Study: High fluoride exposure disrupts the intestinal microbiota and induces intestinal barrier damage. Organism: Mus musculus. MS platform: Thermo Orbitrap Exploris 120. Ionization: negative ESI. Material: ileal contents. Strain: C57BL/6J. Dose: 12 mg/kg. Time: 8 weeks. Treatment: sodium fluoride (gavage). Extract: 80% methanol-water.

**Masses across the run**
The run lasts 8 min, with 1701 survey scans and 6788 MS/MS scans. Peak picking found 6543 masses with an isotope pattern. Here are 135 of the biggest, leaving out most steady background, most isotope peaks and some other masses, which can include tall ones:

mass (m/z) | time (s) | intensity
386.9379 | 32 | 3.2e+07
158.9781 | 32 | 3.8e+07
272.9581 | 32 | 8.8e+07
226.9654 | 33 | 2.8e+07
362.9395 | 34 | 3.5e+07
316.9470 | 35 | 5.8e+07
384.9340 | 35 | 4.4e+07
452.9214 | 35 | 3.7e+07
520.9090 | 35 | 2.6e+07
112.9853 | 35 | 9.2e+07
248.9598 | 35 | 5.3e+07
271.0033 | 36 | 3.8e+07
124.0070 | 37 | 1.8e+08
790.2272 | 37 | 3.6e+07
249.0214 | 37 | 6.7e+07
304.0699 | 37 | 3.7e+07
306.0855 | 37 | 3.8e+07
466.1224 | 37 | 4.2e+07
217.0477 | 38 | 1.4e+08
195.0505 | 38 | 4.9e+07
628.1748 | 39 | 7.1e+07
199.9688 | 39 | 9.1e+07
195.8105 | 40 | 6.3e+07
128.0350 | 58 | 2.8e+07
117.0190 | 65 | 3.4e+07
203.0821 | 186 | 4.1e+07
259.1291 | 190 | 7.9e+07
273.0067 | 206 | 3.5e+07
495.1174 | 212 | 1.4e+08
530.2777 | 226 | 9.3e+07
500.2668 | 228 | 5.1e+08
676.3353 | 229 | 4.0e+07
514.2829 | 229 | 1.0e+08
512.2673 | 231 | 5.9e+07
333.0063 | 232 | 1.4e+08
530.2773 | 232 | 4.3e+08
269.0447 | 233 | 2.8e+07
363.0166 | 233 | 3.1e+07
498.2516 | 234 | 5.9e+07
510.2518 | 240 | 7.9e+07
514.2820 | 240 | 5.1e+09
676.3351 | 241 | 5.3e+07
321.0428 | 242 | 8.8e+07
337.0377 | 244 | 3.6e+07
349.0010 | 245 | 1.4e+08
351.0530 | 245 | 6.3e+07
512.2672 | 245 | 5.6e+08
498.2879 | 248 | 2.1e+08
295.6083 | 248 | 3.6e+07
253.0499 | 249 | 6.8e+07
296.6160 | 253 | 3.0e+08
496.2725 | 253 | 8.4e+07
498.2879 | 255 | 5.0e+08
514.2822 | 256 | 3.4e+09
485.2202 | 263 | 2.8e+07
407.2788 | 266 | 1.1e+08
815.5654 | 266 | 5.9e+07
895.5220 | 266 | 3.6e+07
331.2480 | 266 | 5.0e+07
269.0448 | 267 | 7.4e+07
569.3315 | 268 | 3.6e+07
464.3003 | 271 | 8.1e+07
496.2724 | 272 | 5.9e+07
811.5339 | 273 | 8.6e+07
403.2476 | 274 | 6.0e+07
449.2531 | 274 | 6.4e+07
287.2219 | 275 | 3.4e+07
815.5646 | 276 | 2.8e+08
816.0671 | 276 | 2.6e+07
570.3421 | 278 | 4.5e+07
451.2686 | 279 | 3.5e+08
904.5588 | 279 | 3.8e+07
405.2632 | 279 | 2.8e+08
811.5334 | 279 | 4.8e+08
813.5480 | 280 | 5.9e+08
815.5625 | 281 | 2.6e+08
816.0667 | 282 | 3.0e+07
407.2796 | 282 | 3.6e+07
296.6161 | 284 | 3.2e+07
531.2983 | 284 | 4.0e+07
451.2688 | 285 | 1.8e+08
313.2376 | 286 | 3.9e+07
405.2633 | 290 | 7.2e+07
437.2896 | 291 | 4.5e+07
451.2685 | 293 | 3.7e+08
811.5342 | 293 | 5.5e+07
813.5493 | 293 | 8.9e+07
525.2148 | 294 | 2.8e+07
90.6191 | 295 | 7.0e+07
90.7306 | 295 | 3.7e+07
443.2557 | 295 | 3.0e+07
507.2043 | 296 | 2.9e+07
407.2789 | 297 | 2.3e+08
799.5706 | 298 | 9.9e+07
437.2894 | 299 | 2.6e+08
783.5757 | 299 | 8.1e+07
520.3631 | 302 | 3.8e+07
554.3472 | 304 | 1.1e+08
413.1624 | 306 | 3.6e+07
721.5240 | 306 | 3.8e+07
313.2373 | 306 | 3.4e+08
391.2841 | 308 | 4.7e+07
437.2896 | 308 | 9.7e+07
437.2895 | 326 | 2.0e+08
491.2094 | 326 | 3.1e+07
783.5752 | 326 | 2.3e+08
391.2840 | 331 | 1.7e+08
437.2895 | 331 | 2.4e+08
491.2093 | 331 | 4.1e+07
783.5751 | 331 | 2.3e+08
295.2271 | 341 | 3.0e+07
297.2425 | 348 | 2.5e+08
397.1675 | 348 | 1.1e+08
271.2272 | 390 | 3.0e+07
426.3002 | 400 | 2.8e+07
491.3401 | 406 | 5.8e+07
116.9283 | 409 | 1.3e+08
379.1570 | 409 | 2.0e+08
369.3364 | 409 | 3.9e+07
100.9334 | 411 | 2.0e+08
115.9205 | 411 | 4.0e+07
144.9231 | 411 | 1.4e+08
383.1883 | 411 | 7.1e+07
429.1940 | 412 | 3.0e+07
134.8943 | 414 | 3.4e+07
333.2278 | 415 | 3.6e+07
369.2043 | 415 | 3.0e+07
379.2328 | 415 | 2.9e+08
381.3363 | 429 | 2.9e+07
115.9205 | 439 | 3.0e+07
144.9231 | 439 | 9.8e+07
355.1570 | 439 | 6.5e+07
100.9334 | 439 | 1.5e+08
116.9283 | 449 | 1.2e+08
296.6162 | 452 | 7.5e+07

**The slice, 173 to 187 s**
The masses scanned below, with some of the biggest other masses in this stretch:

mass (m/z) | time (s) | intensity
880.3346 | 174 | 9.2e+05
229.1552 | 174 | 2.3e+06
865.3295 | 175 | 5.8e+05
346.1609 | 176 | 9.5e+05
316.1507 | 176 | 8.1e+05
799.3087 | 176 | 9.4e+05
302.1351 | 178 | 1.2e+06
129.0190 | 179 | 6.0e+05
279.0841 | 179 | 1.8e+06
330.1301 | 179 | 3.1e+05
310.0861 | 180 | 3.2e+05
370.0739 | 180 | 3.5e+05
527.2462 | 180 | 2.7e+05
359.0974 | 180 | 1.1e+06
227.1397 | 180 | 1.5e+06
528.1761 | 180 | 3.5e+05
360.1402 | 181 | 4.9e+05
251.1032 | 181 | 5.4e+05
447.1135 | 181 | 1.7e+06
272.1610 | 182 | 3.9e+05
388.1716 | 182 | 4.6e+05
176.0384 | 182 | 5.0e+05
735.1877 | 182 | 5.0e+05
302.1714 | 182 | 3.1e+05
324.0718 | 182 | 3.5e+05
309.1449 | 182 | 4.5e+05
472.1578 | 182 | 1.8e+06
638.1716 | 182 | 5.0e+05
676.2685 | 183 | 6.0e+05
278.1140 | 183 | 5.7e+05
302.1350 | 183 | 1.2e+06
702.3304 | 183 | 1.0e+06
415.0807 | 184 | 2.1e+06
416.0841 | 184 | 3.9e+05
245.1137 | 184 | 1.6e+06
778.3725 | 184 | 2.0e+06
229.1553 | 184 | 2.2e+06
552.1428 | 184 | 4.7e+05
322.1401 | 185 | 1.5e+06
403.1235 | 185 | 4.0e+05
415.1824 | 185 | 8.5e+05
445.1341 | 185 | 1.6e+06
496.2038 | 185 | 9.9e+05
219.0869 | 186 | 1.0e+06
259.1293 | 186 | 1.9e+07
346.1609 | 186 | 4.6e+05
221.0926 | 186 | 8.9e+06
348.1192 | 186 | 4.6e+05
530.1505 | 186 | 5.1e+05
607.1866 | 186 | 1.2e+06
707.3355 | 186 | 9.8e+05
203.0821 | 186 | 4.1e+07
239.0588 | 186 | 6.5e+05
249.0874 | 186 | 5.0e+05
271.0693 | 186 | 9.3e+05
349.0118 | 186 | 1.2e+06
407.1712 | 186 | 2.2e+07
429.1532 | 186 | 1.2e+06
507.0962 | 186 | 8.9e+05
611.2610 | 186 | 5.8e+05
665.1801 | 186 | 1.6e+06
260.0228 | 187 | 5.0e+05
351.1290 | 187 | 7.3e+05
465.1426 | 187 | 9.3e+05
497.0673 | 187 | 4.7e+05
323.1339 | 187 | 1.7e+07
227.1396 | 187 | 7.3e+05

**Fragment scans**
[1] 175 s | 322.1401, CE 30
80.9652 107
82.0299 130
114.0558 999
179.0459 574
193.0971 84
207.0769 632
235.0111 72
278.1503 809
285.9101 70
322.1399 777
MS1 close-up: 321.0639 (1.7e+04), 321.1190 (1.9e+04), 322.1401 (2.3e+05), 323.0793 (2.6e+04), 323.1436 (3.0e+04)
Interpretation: The ion is C15H20N3O5-.
Assigned peaks:
  82.0299 = C4H4NO-
  114.0558 = C5H8NO2-
  179.0459 = C8H7N2O3-
  193.0971 = C10H13N2O2-
  207.0769 = C10H11N2O3-
  278.1503 = C14H20N3O3- (loss of CO2)
  322.1399 = C15H20N3O5- (precursor)

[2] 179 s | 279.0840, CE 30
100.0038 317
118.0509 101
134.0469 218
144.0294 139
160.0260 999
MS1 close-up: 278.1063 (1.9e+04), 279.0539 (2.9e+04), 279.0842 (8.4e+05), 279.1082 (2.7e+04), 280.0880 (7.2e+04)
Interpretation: [M-H]- of C10H12N6O4; best candidate, uncertain: 3-hydroxy-2-(7H-purin-6-ylcarbamoylamino)butanoic acid, CC(O)C(NC(=O)Nc1ncnc2nc[nH]c12)C(=O)O. Class: Carboxylic acids and derivatives.
Assigned peaks:
  100.0038 = C3H2NO3-
  118.0509 = C4H8NO3-
  134.0469 = C5H4N5-
  144.0294 = C5H6NO4-
Ranked candidates for C10H12N6O4 [M-H]-:
  3-hydroxy-2-(7H-purin-6-ylcarbamoylamino)butanoic acid, CC(O)C(NC(=O)Nc1ncnc2nc[nH]c12)C(=O)O 0.53
  CC(O)C(NC(=O)Nc1ncnc2[nH]ncc12)C(=O)O 0.05
  none of these 0.42

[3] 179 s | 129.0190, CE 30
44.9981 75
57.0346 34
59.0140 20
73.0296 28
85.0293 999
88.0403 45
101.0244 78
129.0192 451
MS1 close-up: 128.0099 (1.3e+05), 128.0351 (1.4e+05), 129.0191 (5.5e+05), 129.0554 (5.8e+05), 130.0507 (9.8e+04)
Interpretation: The ion is C5H5O4-. Possibly formed in the source.
Assigned peaks:
  44.9981 = CHO2- (loss of C4H4O2)
  85.0293 = C4H5O2- (loss of CO2)
  101.0244 = C4H5O3- (loss of CO)
  129.0192 = C5H5O4- (precursor)

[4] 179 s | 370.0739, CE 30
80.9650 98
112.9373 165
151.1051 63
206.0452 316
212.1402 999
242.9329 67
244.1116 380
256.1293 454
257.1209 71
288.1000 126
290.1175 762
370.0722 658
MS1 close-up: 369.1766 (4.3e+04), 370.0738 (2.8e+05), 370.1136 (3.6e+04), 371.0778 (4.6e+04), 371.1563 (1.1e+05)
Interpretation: C11H20N3O7S2- fits the precursor's mass; [M-H]- of C11H21N3O7S2. Structure not assigned.
Assigned peaks:
  80.9650 = HO3S-
  112.9373 = HO3S2-
  206.0452 = C10H8NO4-
  212.1402 = C10H18N3O2-
  244.1116 = C10H18N3O2S-
  256.1293 = C11H18N3O4-
  290.1175 = C11H20N3O4S- (loss of SO3)
  370.0722 = C11H20N3O7S2- (precursor)

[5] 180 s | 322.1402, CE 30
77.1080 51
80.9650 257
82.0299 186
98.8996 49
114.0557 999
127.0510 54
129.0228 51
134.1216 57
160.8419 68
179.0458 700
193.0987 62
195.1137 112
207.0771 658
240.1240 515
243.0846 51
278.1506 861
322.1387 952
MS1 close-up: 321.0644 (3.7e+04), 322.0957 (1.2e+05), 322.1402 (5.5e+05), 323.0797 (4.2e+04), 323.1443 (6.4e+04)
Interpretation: Ion C15H20N3O5-, likely [M-H]- of C15H21N3O5; structure open.
Assigned peaks:
  82.0299 = C4H4NO-
  114.0557 = C5H8NO2-
  127.0510 = C5H7N2O2-
  179.0458 = C8H7N2O3-
  193.0987 = C10H13N2O2-
  195.1137 = C10H15N2O2-
  207.0771 = C10H11N2O3-
  240.1240 = C12H18NO4- (loss of C3H2N2O)
  278.1506 = C14H20N3O3- (loss of CO2)
  322.1387 = C15H20N3O5- (precursor)
Ranked candidates for C15H21N3O5 [M-H]-:
  O=C1CCC(C(=O)N2CCCC2C(=O)N2CCCC2C(=O)O)N1 (in silico) 0.21
  none of these 0.79

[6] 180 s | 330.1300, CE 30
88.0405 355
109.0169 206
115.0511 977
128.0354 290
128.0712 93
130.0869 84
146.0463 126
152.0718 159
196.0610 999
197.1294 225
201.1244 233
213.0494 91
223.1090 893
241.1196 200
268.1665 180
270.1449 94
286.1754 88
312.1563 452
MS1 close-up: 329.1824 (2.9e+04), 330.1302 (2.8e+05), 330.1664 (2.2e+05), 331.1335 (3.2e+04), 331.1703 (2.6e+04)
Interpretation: The ion is C13H20N3O7-. Class: Carboxylic acids and derivatives.
Assigned peaks:
  88.0405 = C3H6NO2-
  109.0169 = C5H3NO2-•
  115.0511 = C4H7N2O2-
  128.0354 = C5H6NO3-
  128.0712 = C6H10NO2-
  130.0869 = C6H12NO2-
  146.0463 = C5H8NO4-
  152.0718 = C8H10NO2-
  196.0610 = C9H10NO4-
  197.1294 = C10H17N2O2-
  201.1244 = C9H17N2O3-
  223.1090 = C11H15N2O3-
  241.1196 = C11H17N2O4- (loss of C2H3NO3)

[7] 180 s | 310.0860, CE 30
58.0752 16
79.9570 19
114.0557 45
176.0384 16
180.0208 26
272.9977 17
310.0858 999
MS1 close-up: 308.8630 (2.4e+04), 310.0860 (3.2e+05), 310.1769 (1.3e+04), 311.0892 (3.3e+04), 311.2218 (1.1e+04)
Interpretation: Tentative composition C13H16N3O4S-.
Assigned peaks:
  114.0557 = C5H8NO2-
  176.0384 = C6H10NO3S-
  310.0858 = C13H16N3O4S- (precursor)

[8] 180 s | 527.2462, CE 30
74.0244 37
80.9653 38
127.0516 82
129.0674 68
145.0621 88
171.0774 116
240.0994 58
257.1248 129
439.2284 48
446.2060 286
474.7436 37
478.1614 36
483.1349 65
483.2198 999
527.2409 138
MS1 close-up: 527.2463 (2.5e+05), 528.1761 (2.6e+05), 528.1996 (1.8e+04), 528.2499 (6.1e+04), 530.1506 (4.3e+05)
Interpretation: Ion C22H35N6O9-, likely [M-H]- of C22H36N6O9; structure open. Class: Polypeptides.
Assigned peaks:
  127.0516 = C5H7N2O2-
  129.0674 = C5H9N2O2-
  145.0621 = C5H9N2O3-
  171.0774 = C7H11N2O3-
  257.1248 = C10H17N4O4-
  483.2198 = C20H31N6O8- (loss of C2H4O)
  527.2409 = C22H35N6O9- (precursor)

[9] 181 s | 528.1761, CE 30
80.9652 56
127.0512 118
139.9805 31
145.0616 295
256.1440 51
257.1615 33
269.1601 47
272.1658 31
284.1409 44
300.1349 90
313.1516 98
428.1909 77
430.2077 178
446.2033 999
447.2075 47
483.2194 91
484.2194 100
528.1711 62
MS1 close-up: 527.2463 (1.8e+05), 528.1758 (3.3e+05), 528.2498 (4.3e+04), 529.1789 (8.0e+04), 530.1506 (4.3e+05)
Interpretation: Formula: undetermined. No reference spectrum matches.

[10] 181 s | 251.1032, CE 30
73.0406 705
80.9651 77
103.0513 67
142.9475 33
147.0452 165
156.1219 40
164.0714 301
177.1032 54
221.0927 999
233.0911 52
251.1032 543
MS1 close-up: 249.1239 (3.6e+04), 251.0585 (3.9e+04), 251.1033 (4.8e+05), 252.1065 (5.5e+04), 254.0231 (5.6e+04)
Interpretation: [M-H]- of C12H16N2O4; probably Ser-phe, NC(CO)C(=O)NC(Cc1ccccc1)C(=O)O or a near isomer. Class: Carboxylic acids and derivatives.
Assigned peaks:
  73.0406 = C2H5N2O-
  103.0513 = C3H7N2O2-
  147.0452 = C9H7O2-
  164.0714 = C9H10NO2- (loss of C3H5NO2)
  177.1032 = C10H13N2O- (loss of C2H2O3)
  221.0927 = C11H13N2O3- (loss of CH2O)
  251.1032 = C12H15N2O4- (precursor)

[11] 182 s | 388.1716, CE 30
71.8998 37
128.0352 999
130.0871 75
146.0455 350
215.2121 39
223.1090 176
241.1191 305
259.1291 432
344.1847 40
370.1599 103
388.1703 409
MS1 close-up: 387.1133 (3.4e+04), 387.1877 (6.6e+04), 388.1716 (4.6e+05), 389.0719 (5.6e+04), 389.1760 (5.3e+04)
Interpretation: The ion is C16H26N3O8-.
Assigned peaks:
  128.0352 = C5H6NO3-
  130.0871 = C6H12NO2-
  146.0455 = C5H8NO4-
  223.1090 = C11H15N2O3-
  241.1191 = C11H17N2O4-
  259.1291 = C11H19N2O5-
  388.1703 = C16H26N3O8- (precursor)

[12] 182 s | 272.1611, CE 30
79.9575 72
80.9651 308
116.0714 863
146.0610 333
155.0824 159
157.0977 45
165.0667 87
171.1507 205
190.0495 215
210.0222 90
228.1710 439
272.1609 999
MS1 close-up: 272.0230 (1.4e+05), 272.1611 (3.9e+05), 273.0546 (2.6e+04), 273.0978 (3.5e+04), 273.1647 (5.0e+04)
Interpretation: [M-H]- of C12H23N3O4; a weak lead is Gly-Val-Val, CC(C)C(NC(=O)C(NC(=O)CN)C(C)C)C(=O)O or something close to it.
Assigned peaks:
  116.0714 = C5H10NO2-
  146.0610 = C9H8NO-
  155.0824 = C7H11N2O2-
  157.0977 = C7H13N2O2-
  171.1507 = C9H19N2O-
  228.1710 = C11H22N3O2- (loss of CO2)
  272.1609 = C12H22N3O4- (precursor)

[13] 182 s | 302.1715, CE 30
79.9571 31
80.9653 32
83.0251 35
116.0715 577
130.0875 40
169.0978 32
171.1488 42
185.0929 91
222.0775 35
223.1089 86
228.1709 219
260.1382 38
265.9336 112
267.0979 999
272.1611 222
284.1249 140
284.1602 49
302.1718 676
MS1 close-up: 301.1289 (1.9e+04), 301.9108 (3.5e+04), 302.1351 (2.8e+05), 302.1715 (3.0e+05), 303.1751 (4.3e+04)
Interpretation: Tentative composition C13H24N3O5-. The spectrum may be mixed.

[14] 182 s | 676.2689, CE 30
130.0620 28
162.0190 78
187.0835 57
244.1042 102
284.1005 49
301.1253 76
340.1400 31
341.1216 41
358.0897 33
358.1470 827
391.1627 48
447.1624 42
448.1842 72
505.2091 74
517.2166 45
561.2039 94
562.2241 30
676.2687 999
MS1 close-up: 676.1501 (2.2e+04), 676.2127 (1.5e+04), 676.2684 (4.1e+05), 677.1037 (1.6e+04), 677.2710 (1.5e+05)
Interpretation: Ion C31H37F3N7O7-; neutral C31H38F3N7O7, RDBE 15; structure open.
Assigned peaks:
  244.1042 = C8H14N5O4-
  561.2039 = C29H27F2N6O4-
  676.2687 = C31H37F3N7O7- (precursor)

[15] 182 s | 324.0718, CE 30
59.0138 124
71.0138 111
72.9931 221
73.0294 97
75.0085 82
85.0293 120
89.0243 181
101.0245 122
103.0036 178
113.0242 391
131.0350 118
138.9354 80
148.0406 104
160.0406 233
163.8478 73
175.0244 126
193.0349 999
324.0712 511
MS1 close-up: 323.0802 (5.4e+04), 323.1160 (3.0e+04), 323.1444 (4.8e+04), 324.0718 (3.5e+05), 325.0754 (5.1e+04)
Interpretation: Ion C14H14NO8-, likely [M-H]- of C14H15NO8; structure open.
Assigned peaks:
  59.0138 = C2H3O2-
  71.0138 = C3H3O2-
  72.9931 = C2HO3-
  73.0294 = C3H5O2-
  75.0085 = C2H3O3-
  85.0293 = C4H5O2-
  89.0243 = C3H5O3-
  101.0245 = C4H5O3-
  103.0036 = C3H3O4-
  113.0242 = C5H5O3-
  131.0350 = C5H7O4-
  148.0406 = C8H6NO2-
  160.0406 = C9H6NO2-
  175.0244 = C6H7O6-
  193.0349 = C6H9O7-
  324.0712 = C14H14NO8- (precursor)

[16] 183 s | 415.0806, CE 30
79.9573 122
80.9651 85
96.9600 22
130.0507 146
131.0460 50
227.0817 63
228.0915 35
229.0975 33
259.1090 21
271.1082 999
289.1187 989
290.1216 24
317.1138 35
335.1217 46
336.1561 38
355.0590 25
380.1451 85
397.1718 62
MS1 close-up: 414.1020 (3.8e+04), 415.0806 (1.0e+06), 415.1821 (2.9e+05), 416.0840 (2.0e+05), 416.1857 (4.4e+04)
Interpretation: Tentative composition C16H19N2O9S-.
Assigned peaks:
  80.9651 = HO3S-
  130.0507 = C5H8NO3-
  131.0460 = C4H7N2O3-
  227.0817 = C13H11N2O2-
  271.1082 = C15H15N2O3-
  289.1187 = C15H17N2O4-

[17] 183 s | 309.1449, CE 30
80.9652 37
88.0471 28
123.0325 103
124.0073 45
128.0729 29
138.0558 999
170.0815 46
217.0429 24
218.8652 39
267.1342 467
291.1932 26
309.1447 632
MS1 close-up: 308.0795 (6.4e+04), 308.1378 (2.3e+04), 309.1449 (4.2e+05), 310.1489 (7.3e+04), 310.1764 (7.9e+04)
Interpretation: Ion C15H21N2O5-, likely [M-H]- of C15H22N2O5; structure open. Class: Carboxylic acids and derivatives.
Assigned peaks:
  123.0325 = C6H5NO2-•
  138.0558 = C7H8NO2-
  170.0815 = C8H12NO3-
  267.1342 = C13H19N2O4- (loss of C2H2O)
  309.1447 = C15H21N2O5- (precursor)

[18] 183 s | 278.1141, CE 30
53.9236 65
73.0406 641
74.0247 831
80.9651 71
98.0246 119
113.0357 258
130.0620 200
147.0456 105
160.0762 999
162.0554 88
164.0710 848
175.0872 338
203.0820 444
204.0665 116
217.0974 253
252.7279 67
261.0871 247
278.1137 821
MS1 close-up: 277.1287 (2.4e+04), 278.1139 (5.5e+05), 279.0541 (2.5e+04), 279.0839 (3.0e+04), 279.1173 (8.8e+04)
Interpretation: The ion is C13H16N3O4-. Class: Carboxylic acids and derivatives.
Assigned peaks:
  73.0406 = C2H5N2O-
  74.0247 = C2H4NO2-
  98.0246 = C4H4NO2-
  113.0357 = C4H5N2O2-
  130.0620 = C4H8N3O2-
  147.0456 = C9H7O2-
  160.0762 = C10H10NO-
  162.0554 = C9H8NO2-
  164.0710 = C9H10NO2-
  175.0872 = C10H11N2O-
  203.0820 = C11H11N2O2- (loss of C2H5NO2)
  204.0665 = C11H10NO3- (loss of C2H6N2O)
  217.0974 = C12H13N2O2- (loss of CH3NO2)
  261.0871 = C13H13N2O4- (loss of NH3)
  278.1137 = C13H16N3O4- (precursor)

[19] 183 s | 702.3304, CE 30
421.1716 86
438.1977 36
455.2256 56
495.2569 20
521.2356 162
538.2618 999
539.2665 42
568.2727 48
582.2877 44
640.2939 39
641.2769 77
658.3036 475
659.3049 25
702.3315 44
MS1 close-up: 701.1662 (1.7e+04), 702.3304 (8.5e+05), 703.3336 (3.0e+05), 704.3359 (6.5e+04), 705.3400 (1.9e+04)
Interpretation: Formula: undetermined. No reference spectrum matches.

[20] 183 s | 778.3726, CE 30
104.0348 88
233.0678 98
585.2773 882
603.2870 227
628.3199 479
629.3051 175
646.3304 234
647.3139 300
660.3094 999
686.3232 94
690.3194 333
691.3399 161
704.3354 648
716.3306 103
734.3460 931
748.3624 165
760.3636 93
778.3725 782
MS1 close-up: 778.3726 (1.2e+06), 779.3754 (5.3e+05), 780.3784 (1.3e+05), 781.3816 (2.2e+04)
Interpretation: Precursor loses CH2O to 748.3624, C5H8O4 to 646.3304. Formula: undetermined. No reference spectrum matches.

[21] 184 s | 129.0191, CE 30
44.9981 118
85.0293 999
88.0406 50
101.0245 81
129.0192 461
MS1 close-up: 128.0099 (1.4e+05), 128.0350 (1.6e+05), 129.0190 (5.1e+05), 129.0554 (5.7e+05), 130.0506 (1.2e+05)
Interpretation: The ion is C5H5O4-.
Assigned peaks:
  44.9981 = CHO2- (loss of C4H4O2)
  85.0293 = C4H5O2- (loss of CO2)
  101.0245 = C4H5O3- (loss of CO)
  129.0192 = C5H5O4- (precursor)

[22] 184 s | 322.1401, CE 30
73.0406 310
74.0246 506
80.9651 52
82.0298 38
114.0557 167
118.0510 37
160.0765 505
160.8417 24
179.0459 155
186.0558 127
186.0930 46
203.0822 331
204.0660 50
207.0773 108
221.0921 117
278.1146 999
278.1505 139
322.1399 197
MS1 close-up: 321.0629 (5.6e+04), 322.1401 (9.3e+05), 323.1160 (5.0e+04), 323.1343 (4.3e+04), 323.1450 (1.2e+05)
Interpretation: [M-H]- of C15H21N3O5; a weak lead is Gly-Phe-Thr, CC(O)C(NC(=O)C(Cc1ccccc1)NC(=O)CN)C(=O)O or something close to it.
Assigned peaks:
  73.0406 = C2H5N2O-
  74.0246 = C2H4NO2-
  114.0557 = C5H8NO2-
  160.0765 = C10H10NO-
  179.0459 = C8H7N2O3-
  186.0558 = C11H8NO2-
  203.0822 = C11H11N2O2-
  204.0660 = C11H10NO3-
  207.0773 = C10H11N2O3-
  221.0921 = C11H13N2O3-
  278.1146 = C13H16N3O4- (loss of C2H4O)
  278.1505 = C14H20N3O3- (loss of CO2)
  322.1399 = C15H20N3O5- (precursor)
Ranked candidates for C15H21N3O5 [M-H]-:
  Gly-Phe-Thr, CC(O)C(NC(=O)C(Cc1ccccc1)NC(=O)CN)C(=O)O 0.38
  none of these 0.62

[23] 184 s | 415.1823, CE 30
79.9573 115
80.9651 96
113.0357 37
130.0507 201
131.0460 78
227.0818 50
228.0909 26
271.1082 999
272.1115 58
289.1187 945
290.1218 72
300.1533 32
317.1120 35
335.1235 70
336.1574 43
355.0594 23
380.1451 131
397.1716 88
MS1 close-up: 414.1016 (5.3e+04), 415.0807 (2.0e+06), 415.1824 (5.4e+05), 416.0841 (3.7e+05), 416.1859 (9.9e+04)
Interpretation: Ion C17H27N4O8-, likely [M-H]- of C17H28N4O8; structure open. The spectrum may be mixed.
Assigned peaks:
  130.0507 = C5H8NO3-
  131.0460 = C4H7N2O3-
  227.0818 = C13H11N2O2-
  271.1082 = C15H15N2O3-
  289.1187 = C15H17N2O4-
  335.1235 = C16H19N2O6-
  380.1451 = C17H22N3O7- (loss of H2O + NH3)
  397.1716 = C17H25N4O7- (loss of H2O)

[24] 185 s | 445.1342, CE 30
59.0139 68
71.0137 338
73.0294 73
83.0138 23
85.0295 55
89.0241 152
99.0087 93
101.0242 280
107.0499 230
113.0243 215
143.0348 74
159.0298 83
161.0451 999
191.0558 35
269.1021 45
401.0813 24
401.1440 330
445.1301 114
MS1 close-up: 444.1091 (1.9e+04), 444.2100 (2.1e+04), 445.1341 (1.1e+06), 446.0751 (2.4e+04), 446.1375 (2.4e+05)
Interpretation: Ion C19H25O12-, likely [M-H]- of C19H26O12; structure open. Class: Organooxygen compounds.
Assigned peaks:
  59.0139 = C2H3O2-
  71.0137 = C3H3O2-
  73.0294 = C3H5O2-
  85.0295 = C4H5O2-
  89.0241 = C3H5O3-
  99.0087 = C4H3O3-
  101.0242 = C4H5O3-
  107.0499 = C7H7O-
  113.0243 = C5H5O3-
  143.0348 = C6H7O4-
  159.0298 = C6H7O5-
  161.0451 = C6H9O5-
  269.1021 = C13H17O6-
  401.1440 = C18H25O10- (loss of CO2)
  445.1301 = C19H25O12- (precursor)

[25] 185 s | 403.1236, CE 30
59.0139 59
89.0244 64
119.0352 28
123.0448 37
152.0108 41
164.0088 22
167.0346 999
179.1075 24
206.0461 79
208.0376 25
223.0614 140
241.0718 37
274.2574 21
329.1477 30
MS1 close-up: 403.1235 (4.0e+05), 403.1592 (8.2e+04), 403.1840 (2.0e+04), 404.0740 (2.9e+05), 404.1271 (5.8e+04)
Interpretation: Ion C17H23O11-, likely [M-H]- of C17H24O11; structure open.
Assigned peaks:
  59.0139 = C2H3O2-
  89.0244 = C3H5O3-
  167.0346 = C8H7O4-
  223.0614 = C11H11O5-
Ranked candidates for C17H24O11 [M-H]-:
  COc1cc(C(=O)OCC(O)COC2OC(CO)C(O)C(O)C2O)ccc1O (in silico) 0.11
  COc1cc(C(=O)OCC(CO)OC2OC(CO)C(O)C(O)C2O)ccc1O (in silico) 0.06
  none of these 0.83

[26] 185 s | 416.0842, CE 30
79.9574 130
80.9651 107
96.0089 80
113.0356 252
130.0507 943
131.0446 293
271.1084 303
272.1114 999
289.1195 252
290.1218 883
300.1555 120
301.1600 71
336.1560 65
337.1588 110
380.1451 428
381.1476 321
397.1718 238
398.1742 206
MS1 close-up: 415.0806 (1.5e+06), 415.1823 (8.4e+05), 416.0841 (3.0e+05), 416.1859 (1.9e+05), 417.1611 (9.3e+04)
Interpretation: Formula: undetermined. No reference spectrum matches.

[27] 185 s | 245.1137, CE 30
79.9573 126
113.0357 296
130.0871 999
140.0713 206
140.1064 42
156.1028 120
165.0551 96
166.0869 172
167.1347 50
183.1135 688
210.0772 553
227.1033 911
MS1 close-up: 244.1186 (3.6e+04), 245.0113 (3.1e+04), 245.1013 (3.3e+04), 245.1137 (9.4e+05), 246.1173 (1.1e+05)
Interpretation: Ion C10H17N2O5-, likely [M-H]- of C10H18N2O5; structure open. Class: Carboxylic acids and derivatives.
Assigned peaks:
  113.0357 = C4H5N2O2-
  130.0871 = C6H12NO2-
  140.0713 = C7H10NO2-
  156.1028 = C8H14NO2- (loss of C2H3NO3)
  165.0551 = C9H9O3-
  166.0869 = C9H12NO2- (loss of CH5NO3)
  183.1135 = C9H15N2O2- (loss of CH2O3)
  210.0772 = C10H12NO4- (loss of H2O + NH3)
  227.1033 = C10H15N2O4- (loss of H2O)
Ranked candidates for C10H18N2O5 [M-H]-:
  aspartylleucine, CC(C)CC(NC(=O)C(N)CC(=O)O)C(=O)O 0.16
  Asp-Ile, CCC(C)C(NC(=O)C(N)CC(=O)O)C(=O)O 0.14
  none of these 0.70

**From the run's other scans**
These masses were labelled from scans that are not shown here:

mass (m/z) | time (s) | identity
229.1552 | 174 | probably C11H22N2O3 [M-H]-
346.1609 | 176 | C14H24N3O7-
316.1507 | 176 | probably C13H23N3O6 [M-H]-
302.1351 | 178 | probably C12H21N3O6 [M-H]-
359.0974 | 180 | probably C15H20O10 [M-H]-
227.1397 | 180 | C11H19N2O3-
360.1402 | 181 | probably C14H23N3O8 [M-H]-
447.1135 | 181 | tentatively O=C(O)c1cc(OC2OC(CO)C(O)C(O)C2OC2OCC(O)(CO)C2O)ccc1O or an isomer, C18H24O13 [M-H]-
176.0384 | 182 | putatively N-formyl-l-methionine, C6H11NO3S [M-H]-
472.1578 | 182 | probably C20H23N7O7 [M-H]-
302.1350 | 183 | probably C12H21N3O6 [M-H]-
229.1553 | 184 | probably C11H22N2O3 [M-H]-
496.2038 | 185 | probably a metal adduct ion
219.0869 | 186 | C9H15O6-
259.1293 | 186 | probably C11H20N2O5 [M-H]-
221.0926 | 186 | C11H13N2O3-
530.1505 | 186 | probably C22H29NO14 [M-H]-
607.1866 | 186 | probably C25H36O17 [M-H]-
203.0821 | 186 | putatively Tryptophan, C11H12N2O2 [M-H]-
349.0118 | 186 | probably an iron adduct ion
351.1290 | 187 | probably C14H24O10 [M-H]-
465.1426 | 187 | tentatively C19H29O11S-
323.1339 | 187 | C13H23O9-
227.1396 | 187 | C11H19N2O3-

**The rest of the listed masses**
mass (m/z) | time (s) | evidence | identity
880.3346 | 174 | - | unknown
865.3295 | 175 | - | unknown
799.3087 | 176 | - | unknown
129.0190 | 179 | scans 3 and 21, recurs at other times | C5H5O4- (perhaps background, or a peak's tail)
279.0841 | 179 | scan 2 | tentatively 3-hydroxy-2-(7H-purin-6-ylcarbamoylamino)butanoic acid, C10H12N6O4 [M-H]-
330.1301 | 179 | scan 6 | C13H20N3O7-
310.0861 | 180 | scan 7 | tentatively C13H16N3O4S-
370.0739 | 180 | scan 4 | probably C11H21N3O7S2 [M-H]-
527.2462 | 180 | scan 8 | probably C22H36N6O9 [M-H]-
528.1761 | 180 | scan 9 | unknown
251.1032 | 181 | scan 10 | likely Ser-phe or an isomer, C12H16N2O4 [M-H]-
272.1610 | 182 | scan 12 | tentatively Gly-Val-Val or an isomer, C12H23N3O4 [M-H]-
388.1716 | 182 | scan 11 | C16H26N3O8-
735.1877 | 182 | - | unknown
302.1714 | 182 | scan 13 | tentatively C13H24N3O5- (the spectrum may be mixed)
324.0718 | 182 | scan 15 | probably C14H15NO8 [M-H]-
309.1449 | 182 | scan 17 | probably C15H22N2O5 [M-H]-
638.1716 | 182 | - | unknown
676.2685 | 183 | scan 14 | C31H37F3N7O7-
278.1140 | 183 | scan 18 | C13H16N3O4-
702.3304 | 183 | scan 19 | unknown
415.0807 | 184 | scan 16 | tentatively C16H19N2O9S-
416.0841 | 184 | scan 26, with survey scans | probably an isotope peak of 415.0807
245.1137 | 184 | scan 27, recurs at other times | probably C10H18N2O5 [M-H]- (perhaps background, or a peak's tail)
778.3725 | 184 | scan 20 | unknown
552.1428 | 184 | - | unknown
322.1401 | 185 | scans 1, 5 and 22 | tentatively Gly-Phe-Thr or an isomer, C15H21N3O5 [M-H]-
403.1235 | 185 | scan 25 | probably C17H24O11 [M-H]-
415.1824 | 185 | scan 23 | probably C17H28N4O8 [M-H]- (the spectrum may be mixed)
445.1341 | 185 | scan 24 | probably C19H26O12 [M-H]-
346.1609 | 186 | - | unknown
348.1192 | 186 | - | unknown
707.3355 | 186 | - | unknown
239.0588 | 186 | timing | probably [M+Cl]- of the molecule that gives 203.0821 (putatively Tryptophan)
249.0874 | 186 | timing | probably [M+HCOO]- of the molecule that gives 203.0821 (putatively Tryptophan)
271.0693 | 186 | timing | probably [M-H+HCOONa]- of the molecule that gives 203.0821 (putatively Tryptophan)
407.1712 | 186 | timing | probably [2M-H]- of the molecule that gives 203.0821 (putatively Tryptophan)
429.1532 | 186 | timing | probably [2M+Na-2H]- of the molecule that gives 203.0821 (putatively Tryptophan)
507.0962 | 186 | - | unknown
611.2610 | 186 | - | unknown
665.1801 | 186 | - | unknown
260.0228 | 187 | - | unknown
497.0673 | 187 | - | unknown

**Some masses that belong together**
- At 186 s, 6 masses probably come from one molecule, putatively Tryptophan (C11H12N2O2): 203.0821 [M-H]-, 249.0874 [M+HCOO]-, 239.0588 [M+Cl]-, 271.0693 [M-H+HCOONa]-, 407.1712 [2M-H]- and 429.1532 [2M+Na-2H]-.